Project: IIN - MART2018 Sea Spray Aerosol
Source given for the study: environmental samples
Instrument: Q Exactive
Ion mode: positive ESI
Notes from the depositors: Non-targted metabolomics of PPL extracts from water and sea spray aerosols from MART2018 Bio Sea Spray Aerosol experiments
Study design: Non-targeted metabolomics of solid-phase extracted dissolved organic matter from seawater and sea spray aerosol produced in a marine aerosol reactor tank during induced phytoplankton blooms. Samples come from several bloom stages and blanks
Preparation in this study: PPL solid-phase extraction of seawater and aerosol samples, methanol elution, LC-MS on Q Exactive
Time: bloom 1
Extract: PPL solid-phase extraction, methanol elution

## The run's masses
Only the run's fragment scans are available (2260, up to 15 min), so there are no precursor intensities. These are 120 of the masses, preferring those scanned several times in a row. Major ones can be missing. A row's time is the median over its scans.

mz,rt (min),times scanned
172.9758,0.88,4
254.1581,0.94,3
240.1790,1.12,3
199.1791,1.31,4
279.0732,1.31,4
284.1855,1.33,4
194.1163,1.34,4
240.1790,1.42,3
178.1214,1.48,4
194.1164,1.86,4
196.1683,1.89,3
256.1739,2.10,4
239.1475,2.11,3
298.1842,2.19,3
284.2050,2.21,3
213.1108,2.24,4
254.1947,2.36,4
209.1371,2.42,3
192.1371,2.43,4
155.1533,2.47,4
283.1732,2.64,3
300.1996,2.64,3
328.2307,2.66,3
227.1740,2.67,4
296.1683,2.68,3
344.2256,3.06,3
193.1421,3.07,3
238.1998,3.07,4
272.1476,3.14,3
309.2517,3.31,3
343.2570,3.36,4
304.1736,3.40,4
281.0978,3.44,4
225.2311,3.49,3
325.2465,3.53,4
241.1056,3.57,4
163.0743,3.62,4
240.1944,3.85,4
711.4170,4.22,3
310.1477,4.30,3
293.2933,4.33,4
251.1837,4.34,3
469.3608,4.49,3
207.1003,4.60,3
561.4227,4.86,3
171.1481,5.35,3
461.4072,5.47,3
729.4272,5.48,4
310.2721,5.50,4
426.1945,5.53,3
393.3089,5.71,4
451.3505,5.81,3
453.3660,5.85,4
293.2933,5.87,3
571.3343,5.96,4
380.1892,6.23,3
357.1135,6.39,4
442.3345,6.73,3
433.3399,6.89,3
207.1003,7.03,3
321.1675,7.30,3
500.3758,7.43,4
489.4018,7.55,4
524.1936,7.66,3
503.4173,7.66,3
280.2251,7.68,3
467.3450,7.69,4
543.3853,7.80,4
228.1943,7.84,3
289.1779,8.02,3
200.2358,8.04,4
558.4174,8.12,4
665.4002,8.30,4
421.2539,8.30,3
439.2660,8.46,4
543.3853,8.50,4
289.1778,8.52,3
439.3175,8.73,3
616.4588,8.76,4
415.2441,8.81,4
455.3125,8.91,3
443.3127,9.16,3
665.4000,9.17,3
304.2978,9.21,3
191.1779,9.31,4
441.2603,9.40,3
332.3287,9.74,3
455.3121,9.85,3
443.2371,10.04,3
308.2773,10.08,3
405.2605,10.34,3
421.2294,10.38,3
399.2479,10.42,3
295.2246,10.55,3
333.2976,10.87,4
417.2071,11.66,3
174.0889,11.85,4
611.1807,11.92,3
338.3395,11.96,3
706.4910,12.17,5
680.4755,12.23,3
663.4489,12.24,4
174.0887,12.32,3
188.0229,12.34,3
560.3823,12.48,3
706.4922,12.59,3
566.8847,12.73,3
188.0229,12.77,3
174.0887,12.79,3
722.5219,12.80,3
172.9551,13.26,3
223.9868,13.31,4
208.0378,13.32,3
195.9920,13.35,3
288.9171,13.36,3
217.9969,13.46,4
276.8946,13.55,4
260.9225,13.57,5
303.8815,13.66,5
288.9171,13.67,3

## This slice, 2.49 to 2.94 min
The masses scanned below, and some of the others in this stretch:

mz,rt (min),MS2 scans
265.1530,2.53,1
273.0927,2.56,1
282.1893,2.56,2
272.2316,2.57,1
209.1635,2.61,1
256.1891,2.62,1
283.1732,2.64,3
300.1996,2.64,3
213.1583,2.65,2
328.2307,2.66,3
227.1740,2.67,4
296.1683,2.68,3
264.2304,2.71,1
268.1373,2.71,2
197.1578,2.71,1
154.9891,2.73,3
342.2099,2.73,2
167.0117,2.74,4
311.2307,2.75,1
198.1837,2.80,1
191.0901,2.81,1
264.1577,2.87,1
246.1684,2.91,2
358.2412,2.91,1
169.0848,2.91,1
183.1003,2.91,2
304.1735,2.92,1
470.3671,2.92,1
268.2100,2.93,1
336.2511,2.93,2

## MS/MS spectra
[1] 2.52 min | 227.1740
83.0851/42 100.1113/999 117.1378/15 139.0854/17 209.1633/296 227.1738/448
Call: The ion is C12H23N2O2+. Estimated probability 1.00.
Peaks: 227.1738 = C12H23N2O2+ (precursor); 209.1633 = C12H21N2O+ loss of H2O; 100.1113 = C6H14N+ loss of C6H9NO2; 83.0851 = C6H11+ loss of C6H12N2O2

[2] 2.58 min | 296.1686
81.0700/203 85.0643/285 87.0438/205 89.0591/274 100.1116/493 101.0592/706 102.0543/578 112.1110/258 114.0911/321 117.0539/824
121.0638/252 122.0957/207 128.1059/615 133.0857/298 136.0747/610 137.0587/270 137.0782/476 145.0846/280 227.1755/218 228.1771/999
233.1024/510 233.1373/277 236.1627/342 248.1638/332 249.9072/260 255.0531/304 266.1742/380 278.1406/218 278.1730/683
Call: Best ion formula, uncertain: C12H26NO7+. Estimated probability 0.51.
Peaks: 233.1373 = C11H21O5+ loss of CH5NO2; 145.0846 = C7H13O3+ loss of C5H13NO4; 137.0587 = C8H9O2+; 136.0747 = C8H10NO+; 133.0857 = C6H13O3+ loss of C6H13NO4; 128.1059 = C7H14NO+ loss of C5H12O6; 122.0957 = C8H12N+; 121.0638 = C8H9O+; 117.0539 = C5H9O3+ loss of C7H17NO4; 114.0911 = C6H12NO+ loss of C6H14O6; 112.1110 = C7H14N+ loss of C5H12O7; 102.0543 = C4H8NO2+ loss of C8H18O5; 101.0592 = C5H9O2+ loss of C7H17NO5; 100.1116 = C6H14N+ loss of C6H12O7; 89.0591 = C4H9O2+; 87.0438 = C4H7O2+; 85.0643 = C5H9O+; 81.0700 = C6H9+

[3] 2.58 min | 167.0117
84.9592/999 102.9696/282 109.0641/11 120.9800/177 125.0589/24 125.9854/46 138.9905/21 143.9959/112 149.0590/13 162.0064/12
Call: Reads as inorganic or metal-containing ion. Estimated probability 0.80.

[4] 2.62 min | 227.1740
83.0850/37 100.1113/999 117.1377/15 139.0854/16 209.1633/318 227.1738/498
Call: The ion is C12H23N2O2+. Estimated probability 1.00.
Peaks: 227.1738 = C12H23N2O2+ (precursor); 209.1633 = C12H21N2O+ loss of H2O; 100.1113 = C6H14N+ loss of C6H9NO2

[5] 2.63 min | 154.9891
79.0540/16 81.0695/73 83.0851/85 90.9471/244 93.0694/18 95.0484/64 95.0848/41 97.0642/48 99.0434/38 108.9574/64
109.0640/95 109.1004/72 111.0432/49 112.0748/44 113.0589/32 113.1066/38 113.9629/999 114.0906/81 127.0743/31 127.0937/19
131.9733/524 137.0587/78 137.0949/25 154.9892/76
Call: Probably not a sample metabolite as such: iron adduct ion, FeC4H7N2O+. Estimated probability 0.92.

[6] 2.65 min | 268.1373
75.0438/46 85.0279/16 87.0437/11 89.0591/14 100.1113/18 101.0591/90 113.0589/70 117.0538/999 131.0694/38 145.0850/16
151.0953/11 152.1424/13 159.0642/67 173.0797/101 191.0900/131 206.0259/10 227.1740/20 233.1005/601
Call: C10H22NO7+; most likely C10H18O7 as [M+NH4]+. No structure assigned. Estimated probability 0.98.
Structure candidates for C10H18O7 [M+NH4]+, most likely first: CC(=O)OCC(CO)OC(CO)COC(C)=O 0.16; [2-acetyloxy-3-(2,3-dihydroxypropoxy)propyl] acetate, CC(=O)OCC(COCC(O)CO)OC(C)=O 0.09; [3-(3-acetyloxy-2-hydroxypropoxy)-2-hydroxypropyl] acetate, CC(=O)OCC(O)COCC(O)COC(C)=O 0.05; CC(=O)OCC(COC(CO)CO)OC(C)=O (in silico) 0.04; [3-(2-acetyloxy-3-hydroxypropoxy)-2-hydroxypropyl] acetate, CC(=O)OCC(O)COCC(CO)OC(C)=O 0.04; none of these 0.62
Peaks: 233.1005 = C10H17O6+ loss of H2O + NH3; 191.0900 = C8H15O5+ loss of C2H7NO2; 173.0797 = C8H13O4+; 159.0642 = C7H11O4+; 117.0538 = C5H9O3+ loss of C5H13NO4; 113.0589 = C6H9O2+; 101.0591 = C5H9O2+ loss of C5H13NO5; 75.0438 = C3H7O2+ loss of C7H15NO5

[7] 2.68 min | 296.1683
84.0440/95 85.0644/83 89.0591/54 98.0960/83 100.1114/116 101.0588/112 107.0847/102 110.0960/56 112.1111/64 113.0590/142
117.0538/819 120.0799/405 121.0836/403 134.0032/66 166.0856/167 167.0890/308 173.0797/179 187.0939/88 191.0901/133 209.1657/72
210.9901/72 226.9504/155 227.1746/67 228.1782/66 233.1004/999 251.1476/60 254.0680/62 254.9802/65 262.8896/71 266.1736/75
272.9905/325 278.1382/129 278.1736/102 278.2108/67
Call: The ion is C12H26NO7+. This scan alone may not settle the call. Estimated probability 0.91.
Peaks: 251.1476 = C11H23O6+ loss of CH3NO; 233.1004 = C10H17O6+; 191.0901 = C8H15O5+ loss of C4H11NO2; 166.0856 = C9H12NO2+; 117.0538 = C5H9O3+ loss of C7H17NO4; 113.0590 = C6H9O2+; 107.0847 = C8H11+; 101.0588 = C5H9O2+ loss of C7H17NO5; 89.0591 = C4H9O2+; 85.0644 = C5H9O+

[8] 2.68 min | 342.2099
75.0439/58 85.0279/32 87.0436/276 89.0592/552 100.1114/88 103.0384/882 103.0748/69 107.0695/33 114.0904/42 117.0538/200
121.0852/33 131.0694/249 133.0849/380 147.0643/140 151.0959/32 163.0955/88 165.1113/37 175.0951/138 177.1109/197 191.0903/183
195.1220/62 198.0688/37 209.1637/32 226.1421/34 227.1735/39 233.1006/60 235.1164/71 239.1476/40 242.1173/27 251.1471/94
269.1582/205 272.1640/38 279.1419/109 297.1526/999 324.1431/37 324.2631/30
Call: [M+NH4]+ of C14H28O8; a weak lead is CCOC(=O)COCCOCCOCCOCCOCCO or something close to it. Estimated probability 0.51.
Structure candidates for C14H28O8 [M+NH4]+, most likely first: CCOC(=O)COCCOCCOCCOCCOCCO 0.42; none of these 0.58
Peaks: 297.1526 = C12H25O8+ loss of C2H7N; 279.1419 = C12H23O7+; 269.1582 = C11H25O7+ loss of C3H7NO; 251.1471 = C11H23O6+ loss of C3H9NO2; 195.1220 = C8H19O5+ loss of C6H13NO3; 177.1109 = C8H17O4+ loss of C6H15NO4; 175.0951 = C8H15O4+; 163.0955 = C7H15O4+ loss of C7H17NO4; 147.0643 = C6H11O4+; 133.0849 = C6H13O3+; 131.0694 = C6H11O3+; 117.0538 = C5H9O3+; 103.0748 = C5H11O2+; 103.0384 = C4H7O3+; 89.0592 = C4H9O2+; 87.0436 = C4H7O2+; 75.0439 = C3H7O2+

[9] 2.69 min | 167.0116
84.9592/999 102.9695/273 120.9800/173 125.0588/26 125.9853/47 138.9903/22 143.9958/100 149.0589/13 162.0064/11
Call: Reads as inorganic or metal-containing ion. Estimated probability 0.80.

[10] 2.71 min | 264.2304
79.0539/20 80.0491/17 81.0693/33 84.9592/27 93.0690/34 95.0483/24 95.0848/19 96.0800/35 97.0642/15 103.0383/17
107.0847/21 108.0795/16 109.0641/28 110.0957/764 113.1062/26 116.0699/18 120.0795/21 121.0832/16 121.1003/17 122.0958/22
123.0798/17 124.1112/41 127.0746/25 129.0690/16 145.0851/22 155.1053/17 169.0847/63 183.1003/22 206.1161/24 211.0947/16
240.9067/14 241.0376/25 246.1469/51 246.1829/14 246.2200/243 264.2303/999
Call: The ion is C17H30NO+. Estimated probability 0.97.
Peaks: 264.2303 = C17H30NO+ (precursor); 246.2200 = C17H28N+ loss of H2O; 124.1112 = C8H14N+ loss of C9H16O; 110.0957 = C7H12N+ loss of C10H18O; 96.0800 = C6H10N+ loss of C11H20O; 93.0690 = C7H9+ loss of C10H21NO; 81.0693 = C6H9+ loss of C11H21NO

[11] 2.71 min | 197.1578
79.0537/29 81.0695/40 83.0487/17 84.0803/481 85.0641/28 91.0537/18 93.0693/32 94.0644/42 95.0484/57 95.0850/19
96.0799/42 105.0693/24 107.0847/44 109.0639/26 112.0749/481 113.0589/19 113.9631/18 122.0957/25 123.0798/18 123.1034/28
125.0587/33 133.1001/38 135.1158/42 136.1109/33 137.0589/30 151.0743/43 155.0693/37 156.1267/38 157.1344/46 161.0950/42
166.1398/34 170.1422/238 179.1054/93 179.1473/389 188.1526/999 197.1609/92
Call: Neutral losses: H2O to 179.1473. No confident formula. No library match.

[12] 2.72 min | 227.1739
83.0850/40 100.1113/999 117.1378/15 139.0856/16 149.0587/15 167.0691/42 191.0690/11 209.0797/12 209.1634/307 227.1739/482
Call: The ion is C12H23N2O2+. Estimated probability 1.00.
Peaks: 227.1739 = C12H23N2O2+ (precursor); 209.1634 = C12H21N2O+ loss of H2O; 100.1113 = C6H14N+ loss of C6H9NO2; 83.0850 = C6H11+ loss of C6H12N2O2

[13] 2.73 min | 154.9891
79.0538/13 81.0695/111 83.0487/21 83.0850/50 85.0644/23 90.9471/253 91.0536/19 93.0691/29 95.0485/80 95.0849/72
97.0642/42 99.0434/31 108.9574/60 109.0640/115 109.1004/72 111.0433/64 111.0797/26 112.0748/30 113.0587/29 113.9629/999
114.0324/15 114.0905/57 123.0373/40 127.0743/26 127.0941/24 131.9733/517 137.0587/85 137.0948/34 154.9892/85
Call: Probably not a sample metabolite as such: iron adduct ion, FeC4H7N2O+. Estimated probability 0.92.

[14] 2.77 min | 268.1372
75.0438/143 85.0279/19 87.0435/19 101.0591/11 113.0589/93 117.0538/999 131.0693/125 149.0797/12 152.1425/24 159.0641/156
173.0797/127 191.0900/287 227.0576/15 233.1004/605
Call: C10H22NO7+; most likely C10H18O7 as [M+NH4]+. No structure assigned. Estimated probability 1.00.
Structure candidates for C10H18O7 [M+NH4]+, most likely first: CC(=O)OCC(CO)OC(CO)COC(C)=O 0.16; [2-acetyloxy-3-(2,3-dihydroxypropoxy)propyl] acetate, CC(=O)OCC(COCC(O)CO)OC(C)=O 0.09; [3-(3-acetyloxy-2-hydroxypropoxy)-2-hydroxypropyl] acetate, CC(=O)OCC(O)COCC(O)COC(C)=O 0.05; CC(=O)OCC(COC(CO)CO)OC(C)=O (in silico) 0.04; [3-(2-acetyloxy-3-hydroxypropoxy)-2-hydroxypropyl] acetate, CC(=O)OCC(O)COCC(CO)OC(C)=O 0.04; none of these 0.62
Peaks: 233.1004 = C10H17O6+ loss of H2O + NH3; 191.0900 = C8H15O5+ loss of C2H7NO2; 173.0797 = C8H13O4+; 159.0641 = C7H11O4+; 131.0693 = C6H11O3+ loss of C4H11NO4; 117.0538 = C5H9O3+ loss of C5H13NO4; 113.0589 = C6H9O2+; 75.0438 = C3H7O2+ loss of C7H15NO5

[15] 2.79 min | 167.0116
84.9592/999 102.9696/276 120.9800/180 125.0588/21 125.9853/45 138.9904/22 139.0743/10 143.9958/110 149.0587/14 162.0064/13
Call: Reads as inorganic or metal-containing ion. Estimated probability 0.80.

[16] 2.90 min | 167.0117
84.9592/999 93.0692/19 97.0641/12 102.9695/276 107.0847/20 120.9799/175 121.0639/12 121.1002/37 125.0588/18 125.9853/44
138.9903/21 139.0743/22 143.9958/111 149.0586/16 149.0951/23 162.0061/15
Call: Reads as inorganic or metal-containing ion. Estimated probability 0.80.

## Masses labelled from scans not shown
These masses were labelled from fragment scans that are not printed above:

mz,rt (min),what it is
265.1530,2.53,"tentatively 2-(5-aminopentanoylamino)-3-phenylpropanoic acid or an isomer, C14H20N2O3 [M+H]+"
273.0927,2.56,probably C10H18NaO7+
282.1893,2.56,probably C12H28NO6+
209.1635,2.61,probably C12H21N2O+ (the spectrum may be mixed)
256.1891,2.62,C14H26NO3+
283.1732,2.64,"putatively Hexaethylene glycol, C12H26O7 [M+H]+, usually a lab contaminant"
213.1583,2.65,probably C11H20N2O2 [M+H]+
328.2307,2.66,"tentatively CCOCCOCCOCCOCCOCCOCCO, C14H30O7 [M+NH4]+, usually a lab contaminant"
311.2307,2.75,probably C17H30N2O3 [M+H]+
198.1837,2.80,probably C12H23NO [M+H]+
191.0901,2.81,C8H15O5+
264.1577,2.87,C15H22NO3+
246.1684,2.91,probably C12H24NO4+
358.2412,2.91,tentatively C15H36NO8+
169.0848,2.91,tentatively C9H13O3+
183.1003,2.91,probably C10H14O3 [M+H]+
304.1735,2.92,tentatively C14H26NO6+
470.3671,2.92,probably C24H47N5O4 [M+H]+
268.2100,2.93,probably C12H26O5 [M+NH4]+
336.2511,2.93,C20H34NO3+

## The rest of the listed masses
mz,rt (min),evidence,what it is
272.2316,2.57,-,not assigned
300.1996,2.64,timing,"probably [M+NH4]+ of the molecule that gives 283.1732 (putatively Hexaethylene glycol), usually a lab contaminant"
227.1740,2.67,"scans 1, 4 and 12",C12H23N2O2+
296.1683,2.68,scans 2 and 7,tentatively C12H26NO7+
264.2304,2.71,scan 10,C17H30NO+
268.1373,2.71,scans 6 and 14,probably C10H18O7 [M+NH4]+
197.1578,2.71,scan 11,not assigned
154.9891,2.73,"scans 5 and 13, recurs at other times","probably an iron adduct ion (perhaps background, or a peak's tail)"
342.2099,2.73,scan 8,"tentatively CCOC(=O)COCCOCCOCCOCCOCCO or an isomer, C14H28O8 [M+NH4]+, usually a lab contaminant"
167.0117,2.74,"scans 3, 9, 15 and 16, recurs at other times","probably an inorganic or metal-containing ion (perhaps background, or a peak's tail)"

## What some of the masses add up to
- At 2.64 min, 2 masses probably come from one molecule, putatively Hexaethylene glycol (C12H26O7), usually a lab contaminant: 283.1732 [M+H]+ and 300.1996 [M+NH4]+.